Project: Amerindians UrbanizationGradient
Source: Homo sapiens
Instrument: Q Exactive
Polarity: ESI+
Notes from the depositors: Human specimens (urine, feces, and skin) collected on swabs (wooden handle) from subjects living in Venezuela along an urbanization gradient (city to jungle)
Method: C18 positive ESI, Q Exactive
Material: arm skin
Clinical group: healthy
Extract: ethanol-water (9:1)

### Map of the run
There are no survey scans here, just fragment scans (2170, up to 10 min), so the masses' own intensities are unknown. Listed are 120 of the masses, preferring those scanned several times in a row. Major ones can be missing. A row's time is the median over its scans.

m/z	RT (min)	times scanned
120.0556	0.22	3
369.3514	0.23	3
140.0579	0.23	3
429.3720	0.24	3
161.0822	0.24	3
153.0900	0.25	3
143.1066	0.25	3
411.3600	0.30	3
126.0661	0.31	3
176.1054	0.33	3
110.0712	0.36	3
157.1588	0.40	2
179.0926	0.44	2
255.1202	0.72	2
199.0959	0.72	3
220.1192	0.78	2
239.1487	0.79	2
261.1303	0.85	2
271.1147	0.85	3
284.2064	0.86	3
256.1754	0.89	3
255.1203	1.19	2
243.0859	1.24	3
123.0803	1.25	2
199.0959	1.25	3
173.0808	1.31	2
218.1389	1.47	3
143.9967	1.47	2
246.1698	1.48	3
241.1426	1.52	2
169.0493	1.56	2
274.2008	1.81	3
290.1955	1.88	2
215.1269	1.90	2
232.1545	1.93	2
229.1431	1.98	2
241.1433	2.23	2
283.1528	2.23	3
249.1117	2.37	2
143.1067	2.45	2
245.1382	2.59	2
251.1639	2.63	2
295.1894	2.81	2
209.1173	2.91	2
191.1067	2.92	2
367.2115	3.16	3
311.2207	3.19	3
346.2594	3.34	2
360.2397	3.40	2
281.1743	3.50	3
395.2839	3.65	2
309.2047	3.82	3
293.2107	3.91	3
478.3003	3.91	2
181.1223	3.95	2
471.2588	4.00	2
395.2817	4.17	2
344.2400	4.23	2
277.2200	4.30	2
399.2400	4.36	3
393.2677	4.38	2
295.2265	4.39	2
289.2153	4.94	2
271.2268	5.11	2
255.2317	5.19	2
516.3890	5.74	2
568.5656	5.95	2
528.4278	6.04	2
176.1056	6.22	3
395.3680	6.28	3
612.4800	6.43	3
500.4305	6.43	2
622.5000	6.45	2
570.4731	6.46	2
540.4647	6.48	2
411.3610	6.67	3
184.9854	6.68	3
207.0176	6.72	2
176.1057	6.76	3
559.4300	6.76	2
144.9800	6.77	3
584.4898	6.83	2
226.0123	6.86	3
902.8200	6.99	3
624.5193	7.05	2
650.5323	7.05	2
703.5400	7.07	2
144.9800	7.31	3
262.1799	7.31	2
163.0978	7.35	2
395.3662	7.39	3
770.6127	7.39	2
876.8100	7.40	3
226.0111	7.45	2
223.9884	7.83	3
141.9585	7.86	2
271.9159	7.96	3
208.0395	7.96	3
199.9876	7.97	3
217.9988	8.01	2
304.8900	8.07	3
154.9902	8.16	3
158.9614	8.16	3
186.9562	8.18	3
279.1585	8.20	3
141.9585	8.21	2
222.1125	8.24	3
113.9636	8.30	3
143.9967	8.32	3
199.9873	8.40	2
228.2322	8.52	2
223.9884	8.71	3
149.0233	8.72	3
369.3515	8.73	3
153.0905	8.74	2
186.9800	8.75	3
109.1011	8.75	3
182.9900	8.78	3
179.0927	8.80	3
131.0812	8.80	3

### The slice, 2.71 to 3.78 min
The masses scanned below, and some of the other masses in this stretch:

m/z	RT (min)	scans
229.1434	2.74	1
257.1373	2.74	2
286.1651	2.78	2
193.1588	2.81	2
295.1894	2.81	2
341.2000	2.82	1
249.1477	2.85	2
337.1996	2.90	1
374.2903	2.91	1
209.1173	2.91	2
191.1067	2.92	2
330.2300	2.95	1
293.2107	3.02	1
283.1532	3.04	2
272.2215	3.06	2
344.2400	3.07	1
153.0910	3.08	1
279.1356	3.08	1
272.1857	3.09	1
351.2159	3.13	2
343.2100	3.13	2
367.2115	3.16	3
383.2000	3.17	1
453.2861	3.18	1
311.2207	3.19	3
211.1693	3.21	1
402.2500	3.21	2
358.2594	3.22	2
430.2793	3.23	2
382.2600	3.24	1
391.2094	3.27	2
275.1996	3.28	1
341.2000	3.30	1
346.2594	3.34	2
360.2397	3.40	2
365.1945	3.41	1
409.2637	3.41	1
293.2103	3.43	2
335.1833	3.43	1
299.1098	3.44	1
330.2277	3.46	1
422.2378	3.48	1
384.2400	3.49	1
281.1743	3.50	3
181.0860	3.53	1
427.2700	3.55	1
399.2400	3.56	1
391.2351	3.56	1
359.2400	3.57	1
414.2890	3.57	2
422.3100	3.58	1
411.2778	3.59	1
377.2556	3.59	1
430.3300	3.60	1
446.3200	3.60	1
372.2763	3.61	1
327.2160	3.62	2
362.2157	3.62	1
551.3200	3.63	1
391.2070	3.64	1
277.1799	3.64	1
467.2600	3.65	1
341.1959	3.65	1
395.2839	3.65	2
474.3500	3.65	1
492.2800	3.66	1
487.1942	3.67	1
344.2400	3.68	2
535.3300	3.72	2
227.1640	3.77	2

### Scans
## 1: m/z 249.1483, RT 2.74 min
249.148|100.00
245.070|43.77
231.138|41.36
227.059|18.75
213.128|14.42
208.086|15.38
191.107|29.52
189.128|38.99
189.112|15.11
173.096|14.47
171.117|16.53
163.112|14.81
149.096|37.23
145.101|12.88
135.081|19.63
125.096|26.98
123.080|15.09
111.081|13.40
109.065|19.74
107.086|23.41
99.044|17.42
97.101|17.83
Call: Composition C15H21O3+; not identified further. (p = 0.95).
Assigned peaks:
97.101: C7H13+
99.044: C5H7O2+
107.086: C8H11+
109.065: C7H9O+
111.081: C7H11O+
145.101: C11H13+
149.096: C10H13O+
163.112: C11H15O+ loss of C4H6O2
171.117: C13H15+ loss of C2H6O3
173.096: C12H13O+ loss of C3H8O2
189.128: C13H17O+ loss of C2H4O2
191.107: C12H15O2+ loss of C3H6O
213.128: C15H17O+ loss of 2 H2O
231.138: C15H19O2+ loss of H2O
249.148: C15H21O3+ (precursor)

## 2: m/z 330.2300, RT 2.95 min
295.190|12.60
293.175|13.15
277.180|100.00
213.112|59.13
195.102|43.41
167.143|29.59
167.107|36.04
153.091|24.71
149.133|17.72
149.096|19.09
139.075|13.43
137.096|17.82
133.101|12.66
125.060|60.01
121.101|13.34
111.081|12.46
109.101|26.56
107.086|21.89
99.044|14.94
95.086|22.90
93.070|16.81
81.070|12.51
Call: By mass alone: 149.133 C11H17+, 109.101 C8H13+, 107.086 C8H11+, 95.086 C7H11+, 93.070 C7H9+, 81.070 C6H9+.

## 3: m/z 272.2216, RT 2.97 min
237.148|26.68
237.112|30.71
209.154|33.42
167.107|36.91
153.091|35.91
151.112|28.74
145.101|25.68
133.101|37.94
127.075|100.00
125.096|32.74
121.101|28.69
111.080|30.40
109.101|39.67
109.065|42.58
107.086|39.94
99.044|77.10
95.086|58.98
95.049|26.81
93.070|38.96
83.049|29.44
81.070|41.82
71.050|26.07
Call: Best ion formula, uncertain: C15H30NO3+. (p = 0.56).
Assigned peaks:
71.050: C4H7O+
81.070: C6H9+
83.049: C5H7O+
93.070: C7H9+
95.049: C6H7O+
95.086: C7H11+
99.044: C5H7O2+
107.086: C8H11+
109.065: C7H9O+
109.101: C8H13+
111.080: C7H11O+
127.075: C7H11O2+
145.101: C11H13+
209.154: C13H21O2+

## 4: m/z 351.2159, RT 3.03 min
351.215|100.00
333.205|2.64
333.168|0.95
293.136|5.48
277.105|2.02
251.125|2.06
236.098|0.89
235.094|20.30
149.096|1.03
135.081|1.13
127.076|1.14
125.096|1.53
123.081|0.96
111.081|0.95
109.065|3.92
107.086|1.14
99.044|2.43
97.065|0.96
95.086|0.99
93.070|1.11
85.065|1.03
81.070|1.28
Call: Best ion formula, uncertain: C18H32NaO5+. (p = 0.61).
Assigned peaks:
81.070: C6H9+
85.065: C5H9O+
93.070: C7H9+
95.086: C7H11+
97.065: C6H9O+
99.044: C5H7O2+
107.086: C8H11+
109.065: C7H9O+
111.081: C7H11O+
127.076: C7H11O2+
149.096: C10H13O+
235.094: C11H16NaO4+
251.125: C12H20NaO4+
293.136: C14H22NaO5+ loss of C4H10
333.205: C18H30NaO4+ loss of H2O
351.215: C18H32NaO5+ (precursor)

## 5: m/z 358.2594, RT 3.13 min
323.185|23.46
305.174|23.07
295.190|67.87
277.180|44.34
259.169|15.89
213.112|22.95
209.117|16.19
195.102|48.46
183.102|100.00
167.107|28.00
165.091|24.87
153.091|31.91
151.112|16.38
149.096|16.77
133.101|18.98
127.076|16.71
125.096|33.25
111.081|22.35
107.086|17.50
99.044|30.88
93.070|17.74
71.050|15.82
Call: C19H36NO5+; most likely C19H32O5 as [M+NH4]+. No structure assigned. (p = 0.82).
Assigned peaks:
71.050: C4H7O+
93.070: C7H9+
99.044: C5H7O2+
107.086: C8H11+
111.081: C7H11O+
127.076: C7H11O2+
149.096: C10H13O+
151.112: C10H15O+
153.091: C9H13O2+
165.091: C10H13O2+
167.107: C10H15O2+
183.102: C10H15O3+
195.102: C11H15O3+
213.112: C11H17O4+
259.169: C17H23O2+
277.180: C17H25O3+
295.190: C17H27O4+

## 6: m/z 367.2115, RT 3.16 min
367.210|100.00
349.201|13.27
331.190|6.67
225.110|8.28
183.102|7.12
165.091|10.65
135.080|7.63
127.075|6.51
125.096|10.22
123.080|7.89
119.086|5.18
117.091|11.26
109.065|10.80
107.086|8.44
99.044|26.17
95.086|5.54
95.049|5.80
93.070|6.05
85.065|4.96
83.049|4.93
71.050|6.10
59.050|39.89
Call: Composition C20H31O6+; not identified further. A better scan would help confirm this. (p = 0.93).
Assigned peaks:
59.050: C3H7O+
71.050: C4H7O+
83.049: C5H7O+
85.065: C5H9O+
93.070: C7H9+
95.049: C6H7O+
95.086: C7H11+
99.044: C5H7O2+
107.086: C8H11+
109.065: C7H9O+
117.091: C6H13O2+
119.086: C9H11+
127.075: C7H11O2+
165.091: C10H13O2+
183.102: C10H15O3+
331.190: C20H27O4+ loss of 2 H2O
349.201: C20H29O5+ loss of H2O
367.210: C20H31O6+ (precursor)

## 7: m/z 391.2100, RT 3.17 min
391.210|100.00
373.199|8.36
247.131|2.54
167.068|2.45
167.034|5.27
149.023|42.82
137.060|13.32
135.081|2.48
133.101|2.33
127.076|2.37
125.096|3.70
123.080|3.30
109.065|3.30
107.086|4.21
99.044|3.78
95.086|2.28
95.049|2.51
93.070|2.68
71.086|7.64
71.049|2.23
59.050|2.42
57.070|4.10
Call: Best ion formula, uncertain: C20H32NaO6+. (p = 0.56).
Assigned peaks:
57.070: C4H9+
59.050: C3H7O+
71.049: C4H7O+
71.086: C5H11+
93.070: C7H9+
95.049: C6H7O+
95.086: C7H11+
99.044: C5H7O2+
107.086: C8H11+
109.065: C7H9O+
127.076: C7H11O2+
137.060: C8H9O2+
149.023: C8H5O3+
167.034: C8H7O4+
167.068: C7H12NaO3+
247.131: C13H20NaO3+
373.199: C20H30NaO5+ loss of H2O
391.210: C20H32NaO6+ (precursor)

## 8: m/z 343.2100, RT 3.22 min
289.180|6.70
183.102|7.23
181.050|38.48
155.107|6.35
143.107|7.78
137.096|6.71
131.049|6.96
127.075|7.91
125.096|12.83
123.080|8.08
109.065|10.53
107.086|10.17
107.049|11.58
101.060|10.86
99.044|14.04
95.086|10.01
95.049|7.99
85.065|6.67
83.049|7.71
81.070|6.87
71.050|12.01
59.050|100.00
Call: C18H31O6+; most likely C18H30O6 as [M+H]+. No structure assigned. A better scan would help confirm this. (p = 0.75).
Assigned peaks:
59.050: C3H7O+
71.050: C4H7O+
81.070: C6H9+
83.049: C5H7O+
85.065: C5H9O+
95.049: C6H7O+
95.086: C7H11+
99.044: C5H7O2+
101.060: C5H9O2+
107.049: C7H7O+
107.086: C8H11+
109.065: C7H9O+
127.075: C7H11O2+
131.049: C9H7O+
137.096: C9H13O+
143.107: C8H15O2+
155.107: C9H15O2+
181.050: C9H9O4+
183.102: C10H15O3+
289.180: C18H25O3+ loss of 3 H2O

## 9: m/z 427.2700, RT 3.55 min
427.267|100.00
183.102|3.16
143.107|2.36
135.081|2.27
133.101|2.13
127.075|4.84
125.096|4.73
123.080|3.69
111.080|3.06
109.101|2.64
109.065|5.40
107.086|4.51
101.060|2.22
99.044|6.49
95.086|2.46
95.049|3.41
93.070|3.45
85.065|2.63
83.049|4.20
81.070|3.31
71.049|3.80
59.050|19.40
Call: By mass alone: 109.101 C8H13+, 107.086 C8H11+, 101.060 C5H9O2+, 95.086 C7H11+, 93.070 C7H9+, 85.065 C5H9O+, 83.049 C5H7O+, 81.070 C6H9+, 71.049 C4H7O+, 59.050 C3H7O+. Ranked ion formulas (unconfirmed): C23H39O7+ 0.48. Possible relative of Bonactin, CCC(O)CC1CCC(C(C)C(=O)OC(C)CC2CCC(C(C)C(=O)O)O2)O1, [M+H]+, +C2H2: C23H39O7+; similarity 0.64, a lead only.

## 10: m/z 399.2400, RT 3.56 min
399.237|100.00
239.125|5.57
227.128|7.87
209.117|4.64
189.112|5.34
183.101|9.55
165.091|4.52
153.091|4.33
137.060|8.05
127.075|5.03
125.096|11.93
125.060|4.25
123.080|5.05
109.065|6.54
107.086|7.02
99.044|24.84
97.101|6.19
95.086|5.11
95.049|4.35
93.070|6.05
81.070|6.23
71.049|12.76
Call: C21H35O7+; most likely C21H34O7 as [M+H]+. No structure assigned. (p = 0.70).
Assigned peaks:
71.049: C4H7O+
81.070: C6H9+
93.070: C7H9+
95.049: C6H7O+
95.086: C7H11+
97.101: C7H13+
99.044: C5H7O2+
107.086: C8H11+
109.065: C7H9O+
125.060: C7H9O2+
127.075: C7H11O2+
137.060: C8H9O2+
153.091: C9H13O2+
165.091: C10H13O2+
183.101: C10H15O3+
189.112: C9H17O4+
209.117: C12H17O3+
227.128: C12H19O4+
399.237: C21H35O7+ (precursor)

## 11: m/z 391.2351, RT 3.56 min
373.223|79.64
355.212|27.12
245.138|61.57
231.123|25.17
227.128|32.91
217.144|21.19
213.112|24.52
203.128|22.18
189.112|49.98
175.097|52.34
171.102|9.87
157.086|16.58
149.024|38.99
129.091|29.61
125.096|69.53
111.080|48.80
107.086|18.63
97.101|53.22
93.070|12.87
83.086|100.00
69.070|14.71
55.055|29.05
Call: Best ion formula, uncertain: C19H35O8+.
Assigned peaks:
55.055: C4H7+
69.070: C5H9+
83.086: C6H11+
93.070: C7H9+
97.101: C7H13+
107.086: C8H11+
111.080: C7H11O+
129.091: C7H13O2+
149.024: C8H5O3+
157.086: C8H13O3+
171.102: C9H15O3+
175.097: C8H15O4+
189.112: C9H17O4+
203.128: C10H19O4+
213.112: C11H17O4+
217.144: C11H21O4+
227.128: C12H19O4+
231.123: C11H19O5+
245.138: C12H21O5+
355.212: C19H31O6+ loss of 2 H2O
373.223: C19H33O7+ loss of H2O

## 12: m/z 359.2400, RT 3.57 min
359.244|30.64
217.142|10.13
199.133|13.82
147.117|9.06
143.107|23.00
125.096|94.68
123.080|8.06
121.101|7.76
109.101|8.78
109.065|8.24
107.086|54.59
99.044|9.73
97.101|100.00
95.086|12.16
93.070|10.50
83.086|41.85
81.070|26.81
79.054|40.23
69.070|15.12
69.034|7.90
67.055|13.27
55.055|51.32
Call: By mass alone: 147.117 C11H15+, 109.101 C8H13+, 107.086 C8H11+, 97.101 C7H13+, 95.086 C7H11+, 93.070 C7H9+, 83.086 C6H11+, 81.070 C6H9+, 79.054 C6H7+, 69.070 C5H9+, 69.034 C4H5O+, 67.055 C5H7+, 55.055 C4H7+.

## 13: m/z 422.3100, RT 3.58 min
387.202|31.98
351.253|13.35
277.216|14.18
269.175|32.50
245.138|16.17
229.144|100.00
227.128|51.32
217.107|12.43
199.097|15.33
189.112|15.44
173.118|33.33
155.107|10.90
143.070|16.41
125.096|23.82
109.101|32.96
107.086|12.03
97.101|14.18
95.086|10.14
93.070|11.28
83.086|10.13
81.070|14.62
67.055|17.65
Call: A weak lead: MG 18:1;O3, C21H40O7, [M+NH4]+. (p = 0.52).
Assigned peaks:
67.055: C5H7+
81.070: C6H9+
83.086: C6H11+
93.070: C7H9+
95.086: C7H11+
97.101: C7H13+
107.086: C8H11+
109.101: C8H13+
143.070: C7H11O3+
155.107: C9H15O2+
173.118: C9H17O3+
189.112: C9H17O4+
199.097: C10H15O4+
217.107: C10H17O5+
227.128: C12H19O4+
229.144: C12H21O4+
277.216: C18H29O2+
351.253: C21H35O4+

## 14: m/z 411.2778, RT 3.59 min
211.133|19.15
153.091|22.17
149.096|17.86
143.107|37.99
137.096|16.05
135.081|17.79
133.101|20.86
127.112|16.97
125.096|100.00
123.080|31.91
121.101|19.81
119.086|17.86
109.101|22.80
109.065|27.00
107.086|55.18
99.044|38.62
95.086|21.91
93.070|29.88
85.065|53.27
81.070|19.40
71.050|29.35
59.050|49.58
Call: By mass alone: 119.086 C9H11+, 109.101 C8H13+, 107.086 C8H11+, 95.086 C7H11+, 93.070 C7H9+, 85.065 C5H9O+, 81.070 C6H9+, 71.050 C4H7O+, 59.050 C3H7O+. Ranked ion formulas (unconfirmed): C20H43O6S+ 0.17.

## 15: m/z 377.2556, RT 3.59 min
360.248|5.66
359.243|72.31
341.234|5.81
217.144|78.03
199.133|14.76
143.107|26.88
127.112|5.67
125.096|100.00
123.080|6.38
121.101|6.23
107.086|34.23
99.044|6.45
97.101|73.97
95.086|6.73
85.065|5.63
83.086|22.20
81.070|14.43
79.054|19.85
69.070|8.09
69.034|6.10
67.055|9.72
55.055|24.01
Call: Best ion formula, uncertain: C19H37O7+. A better scan would help confirm this. (p = 0.71).
Assigned peaks:
55.055: C4H7+
67.055: C5H7+
69.034: C4H5O+
69.070: C5H9+
79.054: C6H7+
81.070: C6H9+
83.086: C6H11+
85.065: C5H9O+
95.086: C7H11+
97.101: C7H13+
99.044: C5H7O2+
107.086: C8H11+
127.112: C8H15O+
143.107: C8H15O2+
199.133: C11H19O3+
217.144: C11H21O4+
341.234: C19H33O5+ loss of 2 H2O
359.243: C19H35O6+ loss of H2O

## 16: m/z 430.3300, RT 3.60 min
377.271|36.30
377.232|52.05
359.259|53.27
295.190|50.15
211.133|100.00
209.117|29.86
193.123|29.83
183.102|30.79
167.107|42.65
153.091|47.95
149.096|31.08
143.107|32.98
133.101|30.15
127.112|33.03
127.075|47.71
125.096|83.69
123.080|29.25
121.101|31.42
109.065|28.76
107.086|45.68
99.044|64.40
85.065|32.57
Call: By mass alone: 107.086 C8H11+, 85.065 C5H9O+. Ranked ion formulas (unconfirmed): C27H44NO3+ 0.37.

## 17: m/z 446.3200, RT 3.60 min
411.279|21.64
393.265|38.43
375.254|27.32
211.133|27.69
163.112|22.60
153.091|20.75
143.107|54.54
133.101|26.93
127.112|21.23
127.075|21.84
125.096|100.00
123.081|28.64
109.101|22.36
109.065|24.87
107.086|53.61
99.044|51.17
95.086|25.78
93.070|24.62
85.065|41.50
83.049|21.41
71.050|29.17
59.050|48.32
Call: By mass alone: 109.101 C8H13+, 107.086 C8H11+, 95.086 C7H11+, 93.070 C7H9+, 85.065 C5H9O+, 83.049 C5H7O+, 71.050 C4H7O+, 59.050 C3H7O+.

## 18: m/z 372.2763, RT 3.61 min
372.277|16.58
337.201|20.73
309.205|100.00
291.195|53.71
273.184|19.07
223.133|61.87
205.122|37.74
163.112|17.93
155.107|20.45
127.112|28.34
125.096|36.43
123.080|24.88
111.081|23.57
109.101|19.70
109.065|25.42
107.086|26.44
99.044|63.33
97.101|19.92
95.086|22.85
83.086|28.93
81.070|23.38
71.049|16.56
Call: C20H38NO5+; most likely C20H34O5 as [M+NH4]+. No structure assigned. (p = 0.81).
Assigned peaks:
71.049: C4H7O+
81.070: C6H9+
83.086: C6H11+
95.086: C7H11+
97.101: C7H13+
99.044: C5H7O2+
107.086: C8H11+
109.065: C7H9O+
109.101: C8H13+
111.081: C7H11O+
127.112: C8H15O+
155.107: C9H15O2+
163.112: C11H15O+
273.184: C18H25O2+
291.195: C18H27O3+
309.205: C18H29O4+
372.277: C20H38NO5+ (precursor)

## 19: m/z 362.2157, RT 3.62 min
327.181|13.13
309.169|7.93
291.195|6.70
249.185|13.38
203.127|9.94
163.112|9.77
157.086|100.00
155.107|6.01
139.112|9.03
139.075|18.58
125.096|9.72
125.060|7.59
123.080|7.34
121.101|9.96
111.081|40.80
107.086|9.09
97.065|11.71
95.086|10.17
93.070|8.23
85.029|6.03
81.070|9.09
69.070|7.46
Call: C17H32NO7+; most likely C17H28O7 as [M+NH4]+. No structure assigned. (p = 0.97).
Assigned peaks:
69.070: C5H9+
81.070: C6H9+
85.029: C4H5O2+
93.070: C7H9+
95.086: C7H11+
97.065: C6H9O+
107.086: C8H11+
111.081: C7H11O+
125.060: C7H9O2+
139.075: C8H11O2+
139.112: C9H15O+
155.107: C9H15O2+
157.086: C8H13O3+
163.112: C11H15O+
203.127: C10H19O4+
249.185: C16H25O2+
309.169: C17H25O5+ loss of 2 H2O + NH3
327.181: C17H27O6+ loss of H2O + NH3
Chance of each structure for C17H28O7 [M+NH4]+:
Monic acid A, CC(=CC(=O)O)CC1OCC(CC2OC2C(C)C(C)O)C(O)C1O (28%)
something else (72%)

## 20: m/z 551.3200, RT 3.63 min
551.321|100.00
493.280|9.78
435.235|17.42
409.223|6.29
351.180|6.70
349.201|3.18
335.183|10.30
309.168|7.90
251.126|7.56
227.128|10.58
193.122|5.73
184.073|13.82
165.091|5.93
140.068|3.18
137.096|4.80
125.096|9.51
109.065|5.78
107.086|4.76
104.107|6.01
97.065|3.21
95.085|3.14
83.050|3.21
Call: By mass alone: 137.096 C9H13O+, 109.065 C7H9O+, 107.086 C8H11+, 104.107 C5H14NO+, 97.065 C6H9O+, 95.085 C7H11+, 83.050 C5H7O+. Possible markers: 104.107 (choline).

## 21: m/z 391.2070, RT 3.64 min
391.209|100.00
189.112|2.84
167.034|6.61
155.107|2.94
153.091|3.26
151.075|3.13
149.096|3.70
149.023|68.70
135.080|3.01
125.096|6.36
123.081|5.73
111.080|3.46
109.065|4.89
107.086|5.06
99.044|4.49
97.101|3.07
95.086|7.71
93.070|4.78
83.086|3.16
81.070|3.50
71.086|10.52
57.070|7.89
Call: Best ion formula, uncertain: C20H32NaO6+. (p = 0.67).
Assigned peaks:
57.070: C4H9+
71.086: C5H11+
81.070: C6H9+
83.086: C6H11+
93.070: C7H9+
95.086: C7H11+
97.101: C7H13+
99.044: C5H7O2+
107.086: C8H11+
109.065: C7H9O+
111.080: C7H11O+
149.023: C8H5O3+
149.096: C10H13O+
151.075: C9H11O2+
153.091: C9H13O2+
155.107: C9H15O2+
167.034: C8H7O4+
189.112: C9H17O4+
391.209: C20H32NaO6+ (precursor)

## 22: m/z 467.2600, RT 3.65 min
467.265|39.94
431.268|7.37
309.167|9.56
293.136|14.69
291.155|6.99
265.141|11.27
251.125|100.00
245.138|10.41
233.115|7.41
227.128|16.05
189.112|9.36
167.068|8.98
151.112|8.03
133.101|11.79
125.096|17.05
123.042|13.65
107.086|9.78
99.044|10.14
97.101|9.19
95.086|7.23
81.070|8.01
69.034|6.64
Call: By mass alone: 151.112 C10H15O+, 107.086 C8H11+, 97.101 C7H13+, 95.086 C7H11+, 81.070 C6H9+, 69.034 C4H5O+. Ranked ion formulas (unconfirmed): C23H40NaO8+ 0.13.

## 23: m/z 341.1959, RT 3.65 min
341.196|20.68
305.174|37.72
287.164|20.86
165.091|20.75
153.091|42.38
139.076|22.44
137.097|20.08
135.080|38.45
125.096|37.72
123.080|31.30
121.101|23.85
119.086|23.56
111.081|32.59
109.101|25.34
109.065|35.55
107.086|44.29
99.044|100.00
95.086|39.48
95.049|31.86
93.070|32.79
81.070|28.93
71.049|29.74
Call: Composition C18H29O6+; not identified further. (p = 0.98).
Assigned peaks:
71.049: C4H7O+
81.070: C6H9+
93.070: C7H9+
95.049: C6H7O+
95.086: C7H11+
99.044: C5H7O2+
107.086: C8H11+
109.065: C7H9O+
109.101: C8H13+
111.081: C7H11O+
119.086: C9H11+
137.097: C9H13O+
139.076: C8H11O2+
153.091: C9H13O2+
165.091: C10H13O2+
287.164: C18H23O3+ loss of 3 H2O
305.174: C18H25O4+ loss of 2 H2O
341.196: C18H29O6+ (precursor)

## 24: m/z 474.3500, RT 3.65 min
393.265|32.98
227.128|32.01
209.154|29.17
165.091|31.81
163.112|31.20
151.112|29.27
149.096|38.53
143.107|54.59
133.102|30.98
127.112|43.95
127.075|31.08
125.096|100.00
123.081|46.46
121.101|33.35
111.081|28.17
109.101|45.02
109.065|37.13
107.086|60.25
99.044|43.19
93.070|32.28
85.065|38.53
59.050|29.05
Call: By mass alone: 163.112 C11H15O+, 109.101 C8H13+, 107.086 C8H11+, 93.070 C7H9+, 85.065 C5H9O+, 59.050 C3H7O+.

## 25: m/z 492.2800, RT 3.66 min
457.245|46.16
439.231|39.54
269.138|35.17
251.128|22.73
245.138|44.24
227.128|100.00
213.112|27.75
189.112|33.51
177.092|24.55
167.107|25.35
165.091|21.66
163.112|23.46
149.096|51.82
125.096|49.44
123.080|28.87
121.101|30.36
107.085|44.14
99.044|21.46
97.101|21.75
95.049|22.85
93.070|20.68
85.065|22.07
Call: C23H42NO10+; most likely C23H38O10 as [M+NH4]+. No structure assigned. (p = 0.91).
Assigned peaks:
85.065: C5H9O+
93.070: C7H9+
95.049: C6H7O+
97.101: C7H13+
99.044: C5H7O2+
107.085: C8H11+
149.096: C10H13O+
163.112: C11H15O+
165.091: C10H13O2+
167.107: C10H15O2+
177.092: C11H13O2+
189.112: C9H17O4+
213.112: C11H17O4+
227.128: C12H19O4+
245.138: C12H21O5+
251.128: C14H19O4+
269.138: C14H21O5+
439.231: C23H35O8+ loss of 2 H2O + NH3
457.245: C23H37O9+ loss of H2O + NH3

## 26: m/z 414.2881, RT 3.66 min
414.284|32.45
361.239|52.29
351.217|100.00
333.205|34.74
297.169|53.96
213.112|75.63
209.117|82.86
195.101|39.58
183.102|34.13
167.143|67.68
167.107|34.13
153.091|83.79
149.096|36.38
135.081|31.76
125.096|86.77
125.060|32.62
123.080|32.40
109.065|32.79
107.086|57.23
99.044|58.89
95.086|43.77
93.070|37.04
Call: By mass alone: 107.086 C8H11+, 95.086 C7H11+, 93.070 C7H9+.

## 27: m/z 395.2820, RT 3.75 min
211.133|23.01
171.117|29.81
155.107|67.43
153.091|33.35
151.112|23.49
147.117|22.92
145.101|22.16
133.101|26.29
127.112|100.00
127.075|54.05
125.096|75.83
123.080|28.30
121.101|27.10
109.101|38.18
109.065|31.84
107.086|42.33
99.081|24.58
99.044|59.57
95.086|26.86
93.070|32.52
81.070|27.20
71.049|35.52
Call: Ranked ion formulas (unconfirmed): C20H43O5S+ 0.56. Top candidate: [M+H]+ of C20H42O5S. Assuming C20H43O5S+: assigned ions: 211.133 C12H19O3+, 171.117 C13H15+, 155.107 C9H15O2+, 153.091 C9H13O2+, 151.112 C10H15O+, 147.117 C11H15+, 145.101 C11H13+, 127.112 C8H15O+, 127.075 C7H11O2+, 109.101 C8H13+, 109.065 C7H9O+, 107.086 C8H11+, 99.081 C6H11O+, 99.044 C5H7O2+, 95.086 C7H11+, 93.070 C7H9+, 81.070 C6H9+, 71.049 C4H7O+.

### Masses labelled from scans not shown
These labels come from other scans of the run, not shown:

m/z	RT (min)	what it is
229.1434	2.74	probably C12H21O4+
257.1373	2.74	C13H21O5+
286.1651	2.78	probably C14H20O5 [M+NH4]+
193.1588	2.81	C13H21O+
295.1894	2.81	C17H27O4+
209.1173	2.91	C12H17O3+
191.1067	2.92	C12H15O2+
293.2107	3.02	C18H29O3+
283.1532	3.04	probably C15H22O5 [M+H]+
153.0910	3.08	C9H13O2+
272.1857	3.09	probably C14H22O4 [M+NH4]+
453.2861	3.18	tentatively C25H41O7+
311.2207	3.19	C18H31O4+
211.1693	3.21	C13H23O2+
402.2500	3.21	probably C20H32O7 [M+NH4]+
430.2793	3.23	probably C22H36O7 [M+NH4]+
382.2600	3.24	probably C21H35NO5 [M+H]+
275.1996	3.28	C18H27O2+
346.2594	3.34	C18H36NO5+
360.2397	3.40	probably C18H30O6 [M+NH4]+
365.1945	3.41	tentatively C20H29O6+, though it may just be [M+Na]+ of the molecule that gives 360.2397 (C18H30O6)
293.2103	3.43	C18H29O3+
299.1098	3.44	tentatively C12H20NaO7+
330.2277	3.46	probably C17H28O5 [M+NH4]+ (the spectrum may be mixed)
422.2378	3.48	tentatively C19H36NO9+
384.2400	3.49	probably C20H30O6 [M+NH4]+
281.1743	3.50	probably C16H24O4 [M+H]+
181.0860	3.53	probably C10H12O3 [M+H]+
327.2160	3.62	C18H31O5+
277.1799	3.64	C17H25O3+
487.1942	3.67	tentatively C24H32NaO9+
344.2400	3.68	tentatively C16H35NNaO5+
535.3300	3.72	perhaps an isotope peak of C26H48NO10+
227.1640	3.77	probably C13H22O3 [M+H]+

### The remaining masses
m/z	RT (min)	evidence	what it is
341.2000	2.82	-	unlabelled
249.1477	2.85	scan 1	C15H21O3+
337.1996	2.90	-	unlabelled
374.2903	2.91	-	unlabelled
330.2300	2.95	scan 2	unlabelled
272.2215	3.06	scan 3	tentatively C15H30NO3+
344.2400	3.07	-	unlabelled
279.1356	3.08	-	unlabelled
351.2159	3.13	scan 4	tentatively C18H32NaO5+
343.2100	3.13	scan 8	probably C18H30O6 [M+H]+
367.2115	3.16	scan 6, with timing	probably [M+H-H2O]+ of the molecule that gives 402.2500 (C20H32O7)
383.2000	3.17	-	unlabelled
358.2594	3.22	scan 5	probably C19H32O5 [M+NH4]+
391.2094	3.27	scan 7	tentatively C20H32NaO6+
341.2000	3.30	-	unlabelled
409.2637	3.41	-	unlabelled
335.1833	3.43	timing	probably [M+Na]+ of the molecule that gives 330.2277 (C17H28O5)
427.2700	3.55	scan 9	unlabelled
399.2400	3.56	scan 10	probably C21H34O7 [M+H]+
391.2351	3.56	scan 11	tentatively C19H35O8+
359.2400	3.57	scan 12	unlabelled
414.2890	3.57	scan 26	unlabelled
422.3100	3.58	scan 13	tentatively MG 18:1;O3, C21H40O7 [M+NH4]+
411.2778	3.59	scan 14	unlabelled
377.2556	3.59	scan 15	tentatively C19H37O7+
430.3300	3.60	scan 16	unlabelled
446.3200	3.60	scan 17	unlabelled
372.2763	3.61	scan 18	probably C20H34O5 [M+NH4]+
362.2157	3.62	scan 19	probably C17H28O7 [M+NH4]+
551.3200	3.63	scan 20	unlabelled
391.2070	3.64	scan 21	tentatively C20H32NaO6+
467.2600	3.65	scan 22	unlabelled
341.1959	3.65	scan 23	C18H29O6+
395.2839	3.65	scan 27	unlabelled
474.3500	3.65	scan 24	unlabelled
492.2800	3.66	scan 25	probably C23H38O10 [M+NH4]+

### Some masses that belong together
- At 3.21 min, 2 masses probably come from one molecule, C20H32O7: 402.2500 [M+NH4]+ and 367.2115 [M+H-H2O]+.
- At 3.46 min, 2 masses probably come from one molecule, C17H28O5: 330.2277 [M+NH4]+ and 335.1833 [M+Na]+.